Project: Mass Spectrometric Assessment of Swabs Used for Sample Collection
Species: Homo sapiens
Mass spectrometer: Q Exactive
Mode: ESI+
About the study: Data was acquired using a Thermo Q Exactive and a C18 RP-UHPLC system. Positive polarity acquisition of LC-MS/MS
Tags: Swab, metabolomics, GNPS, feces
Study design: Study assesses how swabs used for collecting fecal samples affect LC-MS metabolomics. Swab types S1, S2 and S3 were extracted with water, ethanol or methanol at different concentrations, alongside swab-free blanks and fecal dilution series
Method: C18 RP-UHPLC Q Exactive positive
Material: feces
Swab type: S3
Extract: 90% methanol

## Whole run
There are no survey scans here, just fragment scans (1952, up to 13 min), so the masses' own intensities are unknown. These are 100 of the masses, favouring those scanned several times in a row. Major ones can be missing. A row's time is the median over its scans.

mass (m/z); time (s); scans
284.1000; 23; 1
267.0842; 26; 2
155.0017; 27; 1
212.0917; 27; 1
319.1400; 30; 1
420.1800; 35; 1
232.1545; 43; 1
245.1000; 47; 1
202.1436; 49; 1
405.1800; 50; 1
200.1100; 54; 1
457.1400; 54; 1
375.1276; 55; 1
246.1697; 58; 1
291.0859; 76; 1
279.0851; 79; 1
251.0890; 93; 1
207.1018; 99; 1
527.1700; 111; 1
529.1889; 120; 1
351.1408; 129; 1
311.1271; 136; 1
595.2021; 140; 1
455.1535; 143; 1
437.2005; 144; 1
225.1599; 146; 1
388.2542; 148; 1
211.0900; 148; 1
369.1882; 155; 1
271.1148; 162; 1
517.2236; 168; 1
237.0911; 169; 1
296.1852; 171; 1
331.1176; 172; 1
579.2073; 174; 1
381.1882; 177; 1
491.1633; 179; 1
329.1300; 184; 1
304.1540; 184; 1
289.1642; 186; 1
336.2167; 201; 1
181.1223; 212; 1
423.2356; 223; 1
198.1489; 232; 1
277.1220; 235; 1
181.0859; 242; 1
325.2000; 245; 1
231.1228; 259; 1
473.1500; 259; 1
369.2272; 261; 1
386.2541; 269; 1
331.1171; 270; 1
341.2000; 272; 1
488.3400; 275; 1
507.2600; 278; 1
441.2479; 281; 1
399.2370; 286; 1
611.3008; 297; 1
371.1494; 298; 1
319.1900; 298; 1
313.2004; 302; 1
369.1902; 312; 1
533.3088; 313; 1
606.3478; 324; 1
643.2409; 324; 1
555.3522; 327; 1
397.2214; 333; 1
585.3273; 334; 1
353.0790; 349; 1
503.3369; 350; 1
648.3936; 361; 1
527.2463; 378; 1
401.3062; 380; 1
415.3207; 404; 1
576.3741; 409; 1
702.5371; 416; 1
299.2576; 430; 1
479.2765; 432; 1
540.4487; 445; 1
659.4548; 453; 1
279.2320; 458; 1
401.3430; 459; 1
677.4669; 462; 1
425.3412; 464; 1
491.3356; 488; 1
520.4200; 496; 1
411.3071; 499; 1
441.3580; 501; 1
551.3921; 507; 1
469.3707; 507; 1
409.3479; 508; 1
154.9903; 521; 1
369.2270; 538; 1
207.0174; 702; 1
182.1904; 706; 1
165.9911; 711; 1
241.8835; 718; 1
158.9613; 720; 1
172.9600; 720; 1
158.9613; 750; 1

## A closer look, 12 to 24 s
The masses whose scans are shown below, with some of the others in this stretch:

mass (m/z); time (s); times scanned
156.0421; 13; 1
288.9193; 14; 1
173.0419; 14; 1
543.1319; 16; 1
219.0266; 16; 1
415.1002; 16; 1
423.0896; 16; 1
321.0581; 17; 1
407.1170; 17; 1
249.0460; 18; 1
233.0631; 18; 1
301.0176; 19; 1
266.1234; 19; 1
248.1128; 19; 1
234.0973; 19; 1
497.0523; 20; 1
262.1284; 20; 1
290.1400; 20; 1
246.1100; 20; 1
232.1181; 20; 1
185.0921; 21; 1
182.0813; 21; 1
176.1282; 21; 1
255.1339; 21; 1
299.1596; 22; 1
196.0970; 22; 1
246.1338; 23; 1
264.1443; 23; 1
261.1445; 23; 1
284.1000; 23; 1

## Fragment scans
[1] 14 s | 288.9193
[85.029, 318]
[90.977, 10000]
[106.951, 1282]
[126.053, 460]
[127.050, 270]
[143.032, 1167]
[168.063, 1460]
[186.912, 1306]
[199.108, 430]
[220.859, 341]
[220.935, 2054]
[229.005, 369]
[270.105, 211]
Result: Reads as inorganic or metal-containing ion. Confidence 0.80.

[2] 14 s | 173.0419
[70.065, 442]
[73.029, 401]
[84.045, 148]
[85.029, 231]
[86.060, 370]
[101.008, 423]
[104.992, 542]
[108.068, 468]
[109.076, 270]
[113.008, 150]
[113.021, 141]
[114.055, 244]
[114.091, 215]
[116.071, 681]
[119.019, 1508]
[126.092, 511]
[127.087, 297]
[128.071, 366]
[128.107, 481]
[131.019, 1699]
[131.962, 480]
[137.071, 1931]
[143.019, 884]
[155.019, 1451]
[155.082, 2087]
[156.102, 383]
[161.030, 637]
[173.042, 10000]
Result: Fragments with one fitting formula: 73.029 C3H5O2+.

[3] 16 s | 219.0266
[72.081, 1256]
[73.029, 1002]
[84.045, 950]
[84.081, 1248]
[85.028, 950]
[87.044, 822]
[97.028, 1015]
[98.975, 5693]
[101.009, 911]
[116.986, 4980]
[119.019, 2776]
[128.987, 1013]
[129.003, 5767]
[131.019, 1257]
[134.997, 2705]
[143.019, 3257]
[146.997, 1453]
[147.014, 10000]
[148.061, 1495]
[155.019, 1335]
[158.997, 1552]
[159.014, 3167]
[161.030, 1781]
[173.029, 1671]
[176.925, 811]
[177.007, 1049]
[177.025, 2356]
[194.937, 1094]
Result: Fragments with one fitting formula: 97.028 C5H5O2+, 85.028 C4H5O2+, 84.045 C4H6NO+, 73.029 C3H5O2+.

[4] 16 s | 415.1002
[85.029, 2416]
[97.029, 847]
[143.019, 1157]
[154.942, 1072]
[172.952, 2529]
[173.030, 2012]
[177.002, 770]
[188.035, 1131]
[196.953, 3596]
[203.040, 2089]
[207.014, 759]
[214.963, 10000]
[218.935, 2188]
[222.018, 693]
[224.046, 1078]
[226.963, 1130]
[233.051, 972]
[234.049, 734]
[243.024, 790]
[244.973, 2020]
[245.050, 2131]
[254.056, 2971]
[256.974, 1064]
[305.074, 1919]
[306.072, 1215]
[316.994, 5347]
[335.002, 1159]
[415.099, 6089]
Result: Fragments with one fitting formula: 97.029 C5H5O2+, 85.029 C4H5O2+.

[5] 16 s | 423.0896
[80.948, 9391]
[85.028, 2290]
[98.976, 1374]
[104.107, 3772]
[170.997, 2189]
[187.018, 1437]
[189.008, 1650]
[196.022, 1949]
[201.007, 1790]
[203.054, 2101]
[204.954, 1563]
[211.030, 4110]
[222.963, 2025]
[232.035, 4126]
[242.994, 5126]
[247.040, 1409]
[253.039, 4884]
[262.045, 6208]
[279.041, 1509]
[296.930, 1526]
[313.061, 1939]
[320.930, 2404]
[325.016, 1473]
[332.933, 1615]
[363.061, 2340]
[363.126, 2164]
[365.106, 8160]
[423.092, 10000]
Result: Fragments with one fitting formula: 104.107 C5H14NO+, 85.028 C4H5O2+.

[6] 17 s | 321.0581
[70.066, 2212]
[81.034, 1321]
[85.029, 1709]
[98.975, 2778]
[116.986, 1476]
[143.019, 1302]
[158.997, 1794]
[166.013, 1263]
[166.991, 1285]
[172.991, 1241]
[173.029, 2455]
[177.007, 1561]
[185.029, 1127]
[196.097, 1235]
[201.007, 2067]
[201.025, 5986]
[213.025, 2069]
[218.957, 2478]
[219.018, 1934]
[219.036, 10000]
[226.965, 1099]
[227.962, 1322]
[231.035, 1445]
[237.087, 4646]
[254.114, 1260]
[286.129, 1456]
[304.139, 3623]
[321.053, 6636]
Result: Fragments with one fitting formula: 85.029 C4H5O2+, 81.034 C5H5O+, 70.066 C4H8N+.

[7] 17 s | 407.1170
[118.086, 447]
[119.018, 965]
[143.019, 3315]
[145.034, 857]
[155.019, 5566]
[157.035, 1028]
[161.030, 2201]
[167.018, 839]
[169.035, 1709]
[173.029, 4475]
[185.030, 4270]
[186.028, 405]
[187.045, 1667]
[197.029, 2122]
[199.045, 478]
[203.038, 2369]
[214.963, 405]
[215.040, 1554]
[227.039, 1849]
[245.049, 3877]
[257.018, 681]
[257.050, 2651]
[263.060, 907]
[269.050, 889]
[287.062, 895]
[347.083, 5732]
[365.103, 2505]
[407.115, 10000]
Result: Fragments with one fitting formula: 118.086 C5H12NO2+.

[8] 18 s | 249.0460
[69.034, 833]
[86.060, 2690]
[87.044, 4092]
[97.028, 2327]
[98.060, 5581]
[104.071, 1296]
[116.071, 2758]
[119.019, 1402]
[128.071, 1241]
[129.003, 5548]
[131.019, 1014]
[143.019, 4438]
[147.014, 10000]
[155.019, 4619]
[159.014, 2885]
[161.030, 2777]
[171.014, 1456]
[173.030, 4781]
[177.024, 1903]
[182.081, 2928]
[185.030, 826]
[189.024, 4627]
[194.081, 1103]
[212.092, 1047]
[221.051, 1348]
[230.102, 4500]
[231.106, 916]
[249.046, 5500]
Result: Losses from the precursor: CO to 221.051, C2H4O2 to 189.024.

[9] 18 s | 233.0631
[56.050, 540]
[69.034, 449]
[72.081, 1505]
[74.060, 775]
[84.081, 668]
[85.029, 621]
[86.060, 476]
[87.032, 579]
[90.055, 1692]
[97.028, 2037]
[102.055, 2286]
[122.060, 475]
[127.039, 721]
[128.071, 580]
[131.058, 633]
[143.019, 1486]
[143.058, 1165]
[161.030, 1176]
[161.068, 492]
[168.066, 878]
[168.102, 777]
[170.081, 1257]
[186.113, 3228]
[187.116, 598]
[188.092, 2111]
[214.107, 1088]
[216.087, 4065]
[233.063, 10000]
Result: Fragments with one fitting formula: 168.066 C8H10NO3+, 128.071 C6H10NO2+, 102.055 C4H8NO2+, 97.028 C5H5O2+, 90.055 C3H8NO2+, 86.060 C4H8NO+, 74.060 C3H8NO+, 69.034 C4H5O+, 56.050 C3H6N+.

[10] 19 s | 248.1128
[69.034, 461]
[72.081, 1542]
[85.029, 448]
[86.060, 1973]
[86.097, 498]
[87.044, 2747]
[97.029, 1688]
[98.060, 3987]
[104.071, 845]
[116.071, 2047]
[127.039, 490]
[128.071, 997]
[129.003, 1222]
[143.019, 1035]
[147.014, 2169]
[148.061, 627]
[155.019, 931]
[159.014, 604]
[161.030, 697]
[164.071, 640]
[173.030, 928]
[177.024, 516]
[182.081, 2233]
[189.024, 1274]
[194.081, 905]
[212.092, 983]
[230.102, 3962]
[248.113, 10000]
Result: Composition C10H18NO6+; not identified further. Confidence 1.00. Likely class: Carboxylic acids and derivatives.
Peaks:
- 69.034 C4H5O+ loss of C6H13NO5
- 72.081 C4H10N+ loss of C6H8O6
- 85.029 C4H5O2+ loss of C6H13NO4
- 86.060 C4H8NO+ loss of C6H10O5
- 86.097 C5H12N+ loss of C5H6O6
- 87.044 C4H7O2+ loss of C6H11NO4
- 97.029 C5H5O2+ loss of C5H13NO4
- 98.060 C5H8NO+ loss of C5H10O5
- 104.071 C4H10NO2+ loss of C6H8O4
- 116.071 C5H10NO2+ loss of C5H8O4
- 127.039 C6H7O3+ loss of C4H11NO3
- 128.071 C6H10NO2+ loss of C4H8O4
- 148.061 C5H10NO4+ loss of C5H8O2
- 164.071 C9H10NO2+
- 182.081 C9H12NO3+
- 194.081 C10H12NO3+ loss of 3 H2O
- 212.092 C10H14NO4+ loss of 2 H2O
- 230.102 C10H16NO5+ loss of H2O
- 248.113 precursor

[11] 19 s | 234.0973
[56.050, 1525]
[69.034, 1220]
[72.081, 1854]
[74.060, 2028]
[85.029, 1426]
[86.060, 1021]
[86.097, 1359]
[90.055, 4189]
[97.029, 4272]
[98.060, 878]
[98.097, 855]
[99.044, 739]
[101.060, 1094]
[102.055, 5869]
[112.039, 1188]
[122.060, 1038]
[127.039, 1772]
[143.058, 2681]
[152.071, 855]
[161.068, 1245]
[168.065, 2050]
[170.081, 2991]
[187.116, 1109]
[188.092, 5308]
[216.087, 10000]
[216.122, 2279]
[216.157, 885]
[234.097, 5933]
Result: Composition C9H16NO6+; not identified further. Confidence 1.00. Likely class: Carboxylic acids and derivatives.
Peaks:
- 56.050 C3H6N+ loss of C6H10O6
- 69.034 C4H5O+ loss of C5H11NO5
- 72.081 C4H10N+ loss of C5H6O6
- 74.060 C3H8NO+ loss of C6H8O5
- 85.029 C4H5O2+ loss of C5H11NO4
- 86.060 C4H8NO+ loss of C5H8O5
- 86.097 C5H12N+ loss of C4H4O6
- 90.055 C3H8NO2+ loss of C6H8O4
- 97.029 C5H5O2+ loss of C4H11NO4
- 98.060 C5H8NO+ loss of C4H8O5
- 98.097 C6H12N+ loss of C3H4O6
- 99.044 C5H7O2+ loss of C4H9NO4
- 101.060 C5H9O2+ loss of C4H7NO4
- 102.055 C4H8NO2+ loss of C5H8O4
- 112.039 C5H6NO2+ loss of C4H10O4
- 122.060 C7H8NO+
- 127.039 C6H7O3+ loss of C3H9NO3
- 152.071 C8H10NO2+
- 168.065 C8H10NO3+
- 170.081 C8H12NO3+ loss of CH2O2 + H2O
- 188.092 C8H14NO4+ loss of CH2O2
- 216.087 C9H14NO5+ loss of H2O
- 234.097 precursor

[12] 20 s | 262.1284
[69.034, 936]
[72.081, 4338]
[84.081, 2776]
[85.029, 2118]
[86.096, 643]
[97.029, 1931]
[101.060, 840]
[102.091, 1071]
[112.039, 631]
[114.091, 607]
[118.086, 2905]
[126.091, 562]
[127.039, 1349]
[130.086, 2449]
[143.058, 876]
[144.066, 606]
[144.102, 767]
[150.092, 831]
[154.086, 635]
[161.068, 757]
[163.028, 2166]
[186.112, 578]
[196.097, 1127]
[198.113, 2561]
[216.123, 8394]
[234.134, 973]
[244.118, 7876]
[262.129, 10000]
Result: Composition C11H20NO6+; not identified further. Confidence 1.00. Likely class: Carboxylic acids and derivatives.
Peaks:
- 69.034 C4H5O+ loss of C7H15NO5
- 72.081 C4H10N+ loss of C7H10O6
- 84.081 C5H10N+ loss of C6H10O6
- 85.029 C4H5O2+ loss of C7H15NO4
- 86.096 C5H12N+ loss of C6H8O6
- 97.029 C5H5O2+ loss of C6H15NO4
- 101.060 C5H9O2+ loss of C6H11NO4
- 102.091 C5H12NO+ loss of C6H8O5
- 112.039 C5H6NO2+ loss of C6H14O4
- 114.091 C6H12NO+ loss of C5H8O5
- 118.086 C5H12NO2+ loss of C6H8O4
- 126.091 C7H12NO+ loss of C4H8O5
- 127.039 C6H7O3+ loss of C5H13NO3
- 130.086 C6H12NO2+ loss of C5H8O4
- 144.066 C6H10NO3+ loss of C5H10O3
- 144.102 C7H14NO2+ loss of C4H6O4
- 150.092 C9H12NO+
- 154.086 C8H12NO2+ loss of C3H8O4
- 186.112 C9H16NO3+ loss of C2H4O3
- 196.097 C10H14NO3+
- 198.113 C10H16NO3+ loss of CH2O2 + H2O
- 216.123 C10H18NO4+ loss of CH2O2
- 234.134 C10H20NO5+ loss of CO
- 244.118 C11H18NO5+ loss of H2O
- 262.129 precursor
Ranked candidates for C11H21NO7 [M+H-H2O]+:
- 0.15 N-(1-Deoxy-1-fructosyl)valine, CC(C)C(NCC1(O)OC(CO)C(O)C1O)C(=O)O
- 0.10 CC(C)C(NCC(=O)C(O)C(O)C(O)CO)C(=O)O
- 0.04 N-(1-deoxy-fructopyranos-1-yl)-valine betaine, CC(C)C(NCC1(O)OCC(O)C(O)C1O)C(=O)O
- 0.71 something else

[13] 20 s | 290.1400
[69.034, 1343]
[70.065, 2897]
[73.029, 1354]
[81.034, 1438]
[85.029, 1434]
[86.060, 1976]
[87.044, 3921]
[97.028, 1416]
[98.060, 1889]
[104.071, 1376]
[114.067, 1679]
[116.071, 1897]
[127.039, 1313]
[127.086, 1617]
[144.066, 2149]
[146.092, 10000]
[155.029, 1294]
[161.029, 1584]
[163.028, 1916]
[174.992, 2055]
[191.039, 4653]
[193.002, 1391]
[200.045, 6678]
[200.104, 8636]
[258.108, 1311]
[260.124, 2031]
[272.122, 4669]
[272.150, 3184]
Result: Fragments with one fitting formula: 144.066 C6H10NO3+, 127.039 C6H7O3+, 116.071 C5H10NO2+, 114.067 C4H8N3O+, 104.071 C4H10NO2+, 98.060 C5H8NO+, 97.028 C5H5O2+, 87.044 C4H7O2+, 86.060 C4H8NO+, 85.029 C4H5O2+, 81.034 C5H5O+, 73.029 C3H5O2+, 70.065 C4H8N+, 69.034 C4H5O+.

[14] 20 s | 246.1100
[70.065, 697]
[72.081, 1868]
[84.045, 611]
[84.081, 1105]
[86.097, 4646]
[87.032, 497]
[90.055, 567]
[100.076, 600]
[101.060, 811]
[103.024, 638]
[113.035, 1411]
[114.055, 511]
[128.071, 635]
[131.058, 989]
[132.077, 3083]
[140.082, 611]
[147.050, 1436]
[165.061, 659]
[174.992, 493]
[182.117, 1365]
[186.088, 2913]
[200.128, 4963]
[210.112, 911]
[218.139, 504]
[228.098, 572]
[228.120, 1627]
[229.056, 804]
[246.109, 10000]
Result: Fragments with one fitting formula: 140.082 C6H10N3O+, 128.071 C6H10NO2+, 114.055 C5H8NO2+, 113.035 C4H5N2O2+, 101.060 C5H9O2+, 100.076 C5H10NO+, 90.055 C3H8NO2+, 86.097 C5H12N+, 84.081 C5H10N+, 84.045 C4H6NO+, 72.081 C4H10N+, 70.065 C4H8N+.

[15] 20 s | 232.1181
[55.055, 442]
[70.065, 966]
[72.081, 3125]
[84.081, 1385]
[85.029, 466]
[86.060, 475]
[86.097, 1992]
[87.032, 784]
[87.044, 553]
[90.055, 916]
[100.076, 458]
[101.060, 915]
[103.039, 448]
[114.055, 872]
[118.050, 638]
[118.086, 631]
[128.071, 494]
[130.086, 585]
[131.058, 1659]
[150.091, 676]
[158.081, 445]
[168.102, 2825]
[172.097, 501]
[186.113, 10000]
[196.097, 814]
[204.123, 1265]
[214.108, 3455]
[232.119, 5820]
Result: Composition C10H18NO5+; not identified further. Confidence 0.99. Likely class: Carboxylic acids and derivatives.
Peaks:
- 55.055 C4H7+ loss of C6H11NO5
- 70.065 C4H8N+ loss of C6H10O5
- 72.081 C4H10N+ loss of C6H8O5
- 84.081 C5H10N+ loss of C5H8O5
- 85.029 C4H5O2+ loss of C6H13NO3
- 86.060 C4H8NO+ loss of C6H10O4
- 86.097 C5H12N+ loss of C5H6O5
- 87.044 C4H7O2+ loss of C6H11NO3
- 90.055 C3H8NO2+ loss of C7H10O3
- 100.076 C5H10NO+ loss of C5H8O4
- 101.060 C5H9O2+ loss of C5H9NO3
- 103.039 C4H7O3+ loss of C6H11NO2
- 114.055 C5H8NO2+ loss of C5H10O3
- 118.050 C4H8NO3+ loss of C6H10O2
- 118.086 C5H12NO2+ loss of C5H6O3
- 128.071 C6H10NO2+ loss of C4H8O3
- 130.086 C6H12NO2+ loss of C4H6O3
- 150.091 C9H12NO+
- 158.081 C7H12NO3+ loss of C3H6O2
- 168.102 C9H14NO2+ loss of CH2O2 + H2O
- 172.097 C8H14NO3+ loss of C2H4O2
- 186.113 C9H16NO3+ loss of CH2O2
- 196.097 C10H14NO3+ loss of 2 H2O
- 204.123 C9H18NO4+ loss of CO
- 214.108 C10H16NO4+ loss of H2O
- 232.119 precursor
Ranked candidates:
- 0.08 CC(C)C(NCC(=O)C(O)C(O)CO)C(=O)O as [M+H-H2O]+
- 0.05 CC(C)C(C(=O)O)N1CC(O)CC1C(=O)O as [M+H]+
- 0.87 something else

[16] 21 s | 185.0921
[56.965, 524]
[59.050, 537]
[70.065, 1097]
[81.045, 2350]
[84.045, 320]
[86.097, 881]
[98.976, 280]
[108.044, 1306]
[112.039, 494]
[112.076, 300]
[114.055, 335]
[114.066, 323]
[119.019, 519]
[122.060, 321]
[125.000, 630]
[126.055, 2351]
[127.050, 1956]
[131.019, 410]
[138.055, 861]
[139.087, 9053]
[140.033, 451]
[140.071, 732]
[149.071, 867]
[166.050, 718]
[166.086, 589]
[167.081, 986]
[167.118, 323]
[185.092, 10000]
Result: Composition C8H13N2O3+; not identified further. Confidence 0.99.
Peaks:
- 59.050 C3H7O+ loss of C5H6N2O2
- 70.065 C4H8N+ loss of C4H5NO3
- 81.045 C4H5N2+ loss of C4H8O3
- 86.097 C5H12N+ loss of C3HNO3
- 108.044 C6H6NO+ loss of C2H7NO2
- 112.039 C5H6NO2+ loss of C3H7NO
- 126.055 C6H8NO2+ loss of C2H5NO
- 127.050 C5H7N2O2+ loss of C3H6O
- 138.055 C7H8NO2+ loss of CH5NO
- 139.087 C7H11N2O+ loss of CH2O2
- 140.033 C6H6NO3+ loss of C2H7N
- 140.071 C7H10NO2+ loss of CH3NO
- 149.071 C8H9N2O+ loss of 2 H2O
- 167.081 C8H11N2O2+ loss of H2O
- 185.092 precursor

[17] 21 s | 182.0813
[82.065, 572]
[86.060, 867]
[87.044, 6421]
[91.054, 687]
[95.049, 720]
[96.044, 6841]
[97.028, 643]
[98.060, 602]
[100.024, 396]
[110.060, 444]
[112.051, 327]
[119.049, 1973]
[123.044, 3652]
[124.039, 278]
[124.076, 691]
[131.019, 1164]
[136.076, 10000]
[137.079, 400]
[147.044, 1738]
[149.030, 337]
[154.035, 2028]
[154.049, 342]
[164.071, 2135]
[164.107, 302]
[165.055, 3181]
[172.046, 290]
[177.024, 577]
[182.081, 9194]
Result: Composition C9H12NO3+; not identified further. Confidence 1.00. Likely class: Carboxylic acids and derivatives.
Peaks:
- 82.065 C5H8N+ loss of C4H4O3
- 86.060 C4H8NO+ loss of C5H4O2
- 87.044 C4H7O2+ loss of C5H5NO
- 91.054 C7H7+ loss of C2H5NO3
- 95.049 C6H7O+ loss of C3H5NO2
- 96.044 C5H6NO+ loss of C4H6O2
- 97.028 C5H5O2+ loss of C4H7NO
- 98.060 C5H8NO+ loss of C4H4O2
- 110.060 C6H8NO+ loss of C3H4O2
- 119.049 C8H7O+ loss of CH5NO2
- 123.044 C7H7O2+ loss of C2H5NO
- 124.076 C7H10NO+ loss of C2H2O2
- 136.076 C8H10NO+ loss of CH2O2
- 147.044 C9H7O2+ loss of H2O + NH3
- 164.071 C9H10NO2+ loss of H2O
- 165.055 C9H9O3+ loss of NH3
- 182.081 precursor

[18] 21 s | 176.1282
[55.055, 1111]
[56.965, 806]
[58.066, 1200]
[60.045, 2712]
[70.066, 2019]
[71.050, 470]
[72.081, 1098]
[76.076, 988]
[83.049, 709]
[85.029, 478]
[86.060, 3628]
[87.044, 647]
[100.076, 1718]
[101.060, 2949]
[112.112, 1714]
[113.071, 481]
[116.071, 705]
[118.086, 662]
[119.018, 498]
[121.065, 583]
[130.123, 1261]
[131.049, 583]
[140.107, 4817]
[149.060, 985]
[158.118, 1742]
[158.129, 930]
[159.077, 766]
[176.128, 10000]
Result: Likely formula C8H17NO3 ([M+H]+, ion C8H18NO3+). Confidence 0.97.
Peaks:
- 55.055 C4H7+ loss of C4H11NO3
- 58.066 C3H8N+ loss of C5H10O3
- 60.045 C2H6NO+ loss of C6H12O2
- 70.066 C4H8N+ loss of C4H10O3
- 71.050 C4H7O+ loss of C4H11NO2
- 72.081 C4H10N+ loss of C4H8O3
- 76.076 C3H10NO+ loss of C5H8O2
- 83.049 C5H7O+
- 85.029 C4H5O2+
- 86.060 C4H8NO+ loss of C4H10O2
- 87.044 C4H7O2+ loss of C4H11NO
- 100.076 C5H10NO+ loss of C3H8O2
- 101.060 C5H9O2+ loss of C3H9NO
- 112.112 C7H14N+ loss of CH2O2 + H2O
- 116.071 C5H10NO2+ loss of C3H8O
- 118.086 C5H12NO2+ loss of C3H6O
- 130.123 C7H16NO+ loss of CH2O2
- 140.107 C8H14NO+ loss of 2 H2O
- 158.118 C8H16NO2+ loss of H2O
- 176.128 precursor

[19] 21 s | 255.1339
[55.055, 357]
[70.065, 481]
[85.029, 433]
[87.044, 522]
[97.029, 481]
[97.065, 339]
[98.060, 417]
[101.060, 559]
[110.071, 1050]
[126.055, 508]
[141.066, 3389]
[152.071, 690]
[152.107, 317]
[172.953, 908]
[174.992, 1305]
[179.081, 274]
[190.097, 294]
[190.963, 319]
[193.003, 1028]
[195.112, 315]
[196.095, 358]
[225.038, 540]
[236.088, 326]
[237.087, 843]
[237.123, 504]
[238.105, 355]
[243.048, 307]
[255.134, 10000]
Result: Composition C12H19N2O4+; not identified further. Another ion of the same compound would help confirm this. Confidence 0.92.
Peaks:
- 55.055 C4H7+
- 70.065 C4H8N+ loss of C8H11NO4
- 85.029 C4H5O2+ loss of C8H14N2O2
- 87.044 C4H7O2+ loss of C8H12N2O2
- 97.029 C5H5O2+ loss of C7H14N2O2
- 97.065 C6H9O+ loss of C6H10N2O3
- 98.060 C5H8NO+ loss of C7H11NO3
- 101.060 C5H9O2+ loss of C7H10N2O2
- 126.055 C6H8NO2+ loss of C6H11NO2
- 141.066 C6H9N2O2+ loss of C6H10O2
- 152.071 C8H10NO2+ loss of C4H9NO2
- 152.107 C9H14NO+ loss of C3H5NO3
- 179.081 C9H11N2O2+ loss of C3H8O2
- 195.112 C10H15N2O2+ loss of C2H4O2
- 237.123 C12H17N2O3+ loss of H2O
- 255.134 precursor

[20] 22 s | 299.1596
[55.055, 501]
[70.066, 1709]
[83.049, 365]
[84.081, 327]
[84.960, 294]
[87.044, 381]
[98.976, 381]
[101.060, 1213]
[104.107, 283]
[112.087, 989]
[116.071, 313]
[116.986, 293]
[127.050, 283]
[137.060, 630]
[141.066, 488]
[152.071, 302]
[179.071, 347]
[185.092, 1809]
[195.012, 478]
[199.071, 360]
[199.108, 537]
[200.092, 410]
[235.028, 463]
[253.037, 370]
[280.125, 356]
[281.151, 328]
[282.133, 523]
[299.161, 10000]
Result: Tentative composition C14H23N2O5+. Another ion of the same compound would help confirm this. Confidence 0.90.
Peaks:
- 55.055 C4H7+
- 70.066 C4H8N+
- 83.049 C5H7O+
- 84.081 C5H10N+
- 87.044 C4H7O2+
- 101.060 C5H9O2+ loss of C9H14N2O3
- 104.107 C5H14NO+ loss of C9H9NO4
- 116.071 C5H10NO2+ loss of C9H13NO3
- 127.050 C5H7N2O2+ loss of C9H16O3
- 137.060 C8H9O2+ loss of C6H14N2O3
- 141.066 C6H9N2O2+ loss of C8H14O3
- 152.071 C8H10NO2+ loss of C6H13NO3
- 179.071 C10H11O3+ loss of C4H12N2O2
- 185.092 C8H13N2O3+ loss of C6H10O2
- 199.071 C8H11N2O4+ loss of C6H12O
- 199.108 C9H15N2O3+ loss of C5H8O2
- 200.092 C9H14NO4+ loss of C5H9NO
- 281.151 C14H21N2O4+ loss of H2O
- 299.161 precursor

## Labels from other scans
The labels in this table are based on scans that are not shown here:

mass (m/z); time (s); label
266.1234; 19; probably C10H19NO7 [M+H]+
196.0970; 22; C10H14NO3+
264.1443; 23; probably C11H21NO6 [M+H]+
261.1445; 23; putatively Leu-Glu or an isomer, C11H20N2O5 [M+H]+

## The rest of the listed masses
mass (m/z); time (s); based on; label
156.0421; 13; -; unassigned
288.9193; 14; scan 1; probably an inorganic or metal-containing ion
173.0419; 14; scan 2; unassigned
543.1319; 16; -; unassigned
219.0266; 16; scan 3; unassigned
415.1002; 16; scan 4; unassigned
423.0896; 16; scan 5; unassigned
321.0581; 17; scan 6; unassigned
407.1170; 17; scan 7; unassigned
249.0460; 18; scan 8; unassigned
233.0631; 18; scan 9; unassigned
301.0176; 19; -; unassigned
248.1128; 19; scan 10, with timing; probably [M+H-H2O]+ of the molecule that gives 266.1234 (C10H19NO7)
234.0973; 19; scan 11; C9H16NO6+
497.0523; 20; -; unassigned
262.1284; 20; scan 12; C11H20NO6+
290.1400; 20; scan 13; unassigned
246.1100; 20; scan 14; unassigned
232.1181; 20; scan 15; C10H18NO5+
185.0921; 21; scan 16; C8H13N2O3+
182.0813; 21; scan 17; C9H12NO3+
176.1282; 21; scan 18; probably C8H17NO3 [M+H]+
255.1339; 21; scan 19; probably C12H19N2O4+
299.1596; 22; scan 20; tentatively C14H23N2O5+
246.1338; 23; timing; probably [M+H-H2O]+ of the molecule that gives 264.1443 (C11H21NO6)
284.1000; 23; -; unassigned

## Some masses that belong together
- At 19 s, 2 masses probably come from one molecule, C10H19NO7: 266.1234 [M+H]+ and 248.1128 [M+H-H2O]+.
- At 23 s, 2 masses probably come from one molecule, C11H21NO6: 264.1443 [M+H]+ and 246.1338 [M+H-H2O]+.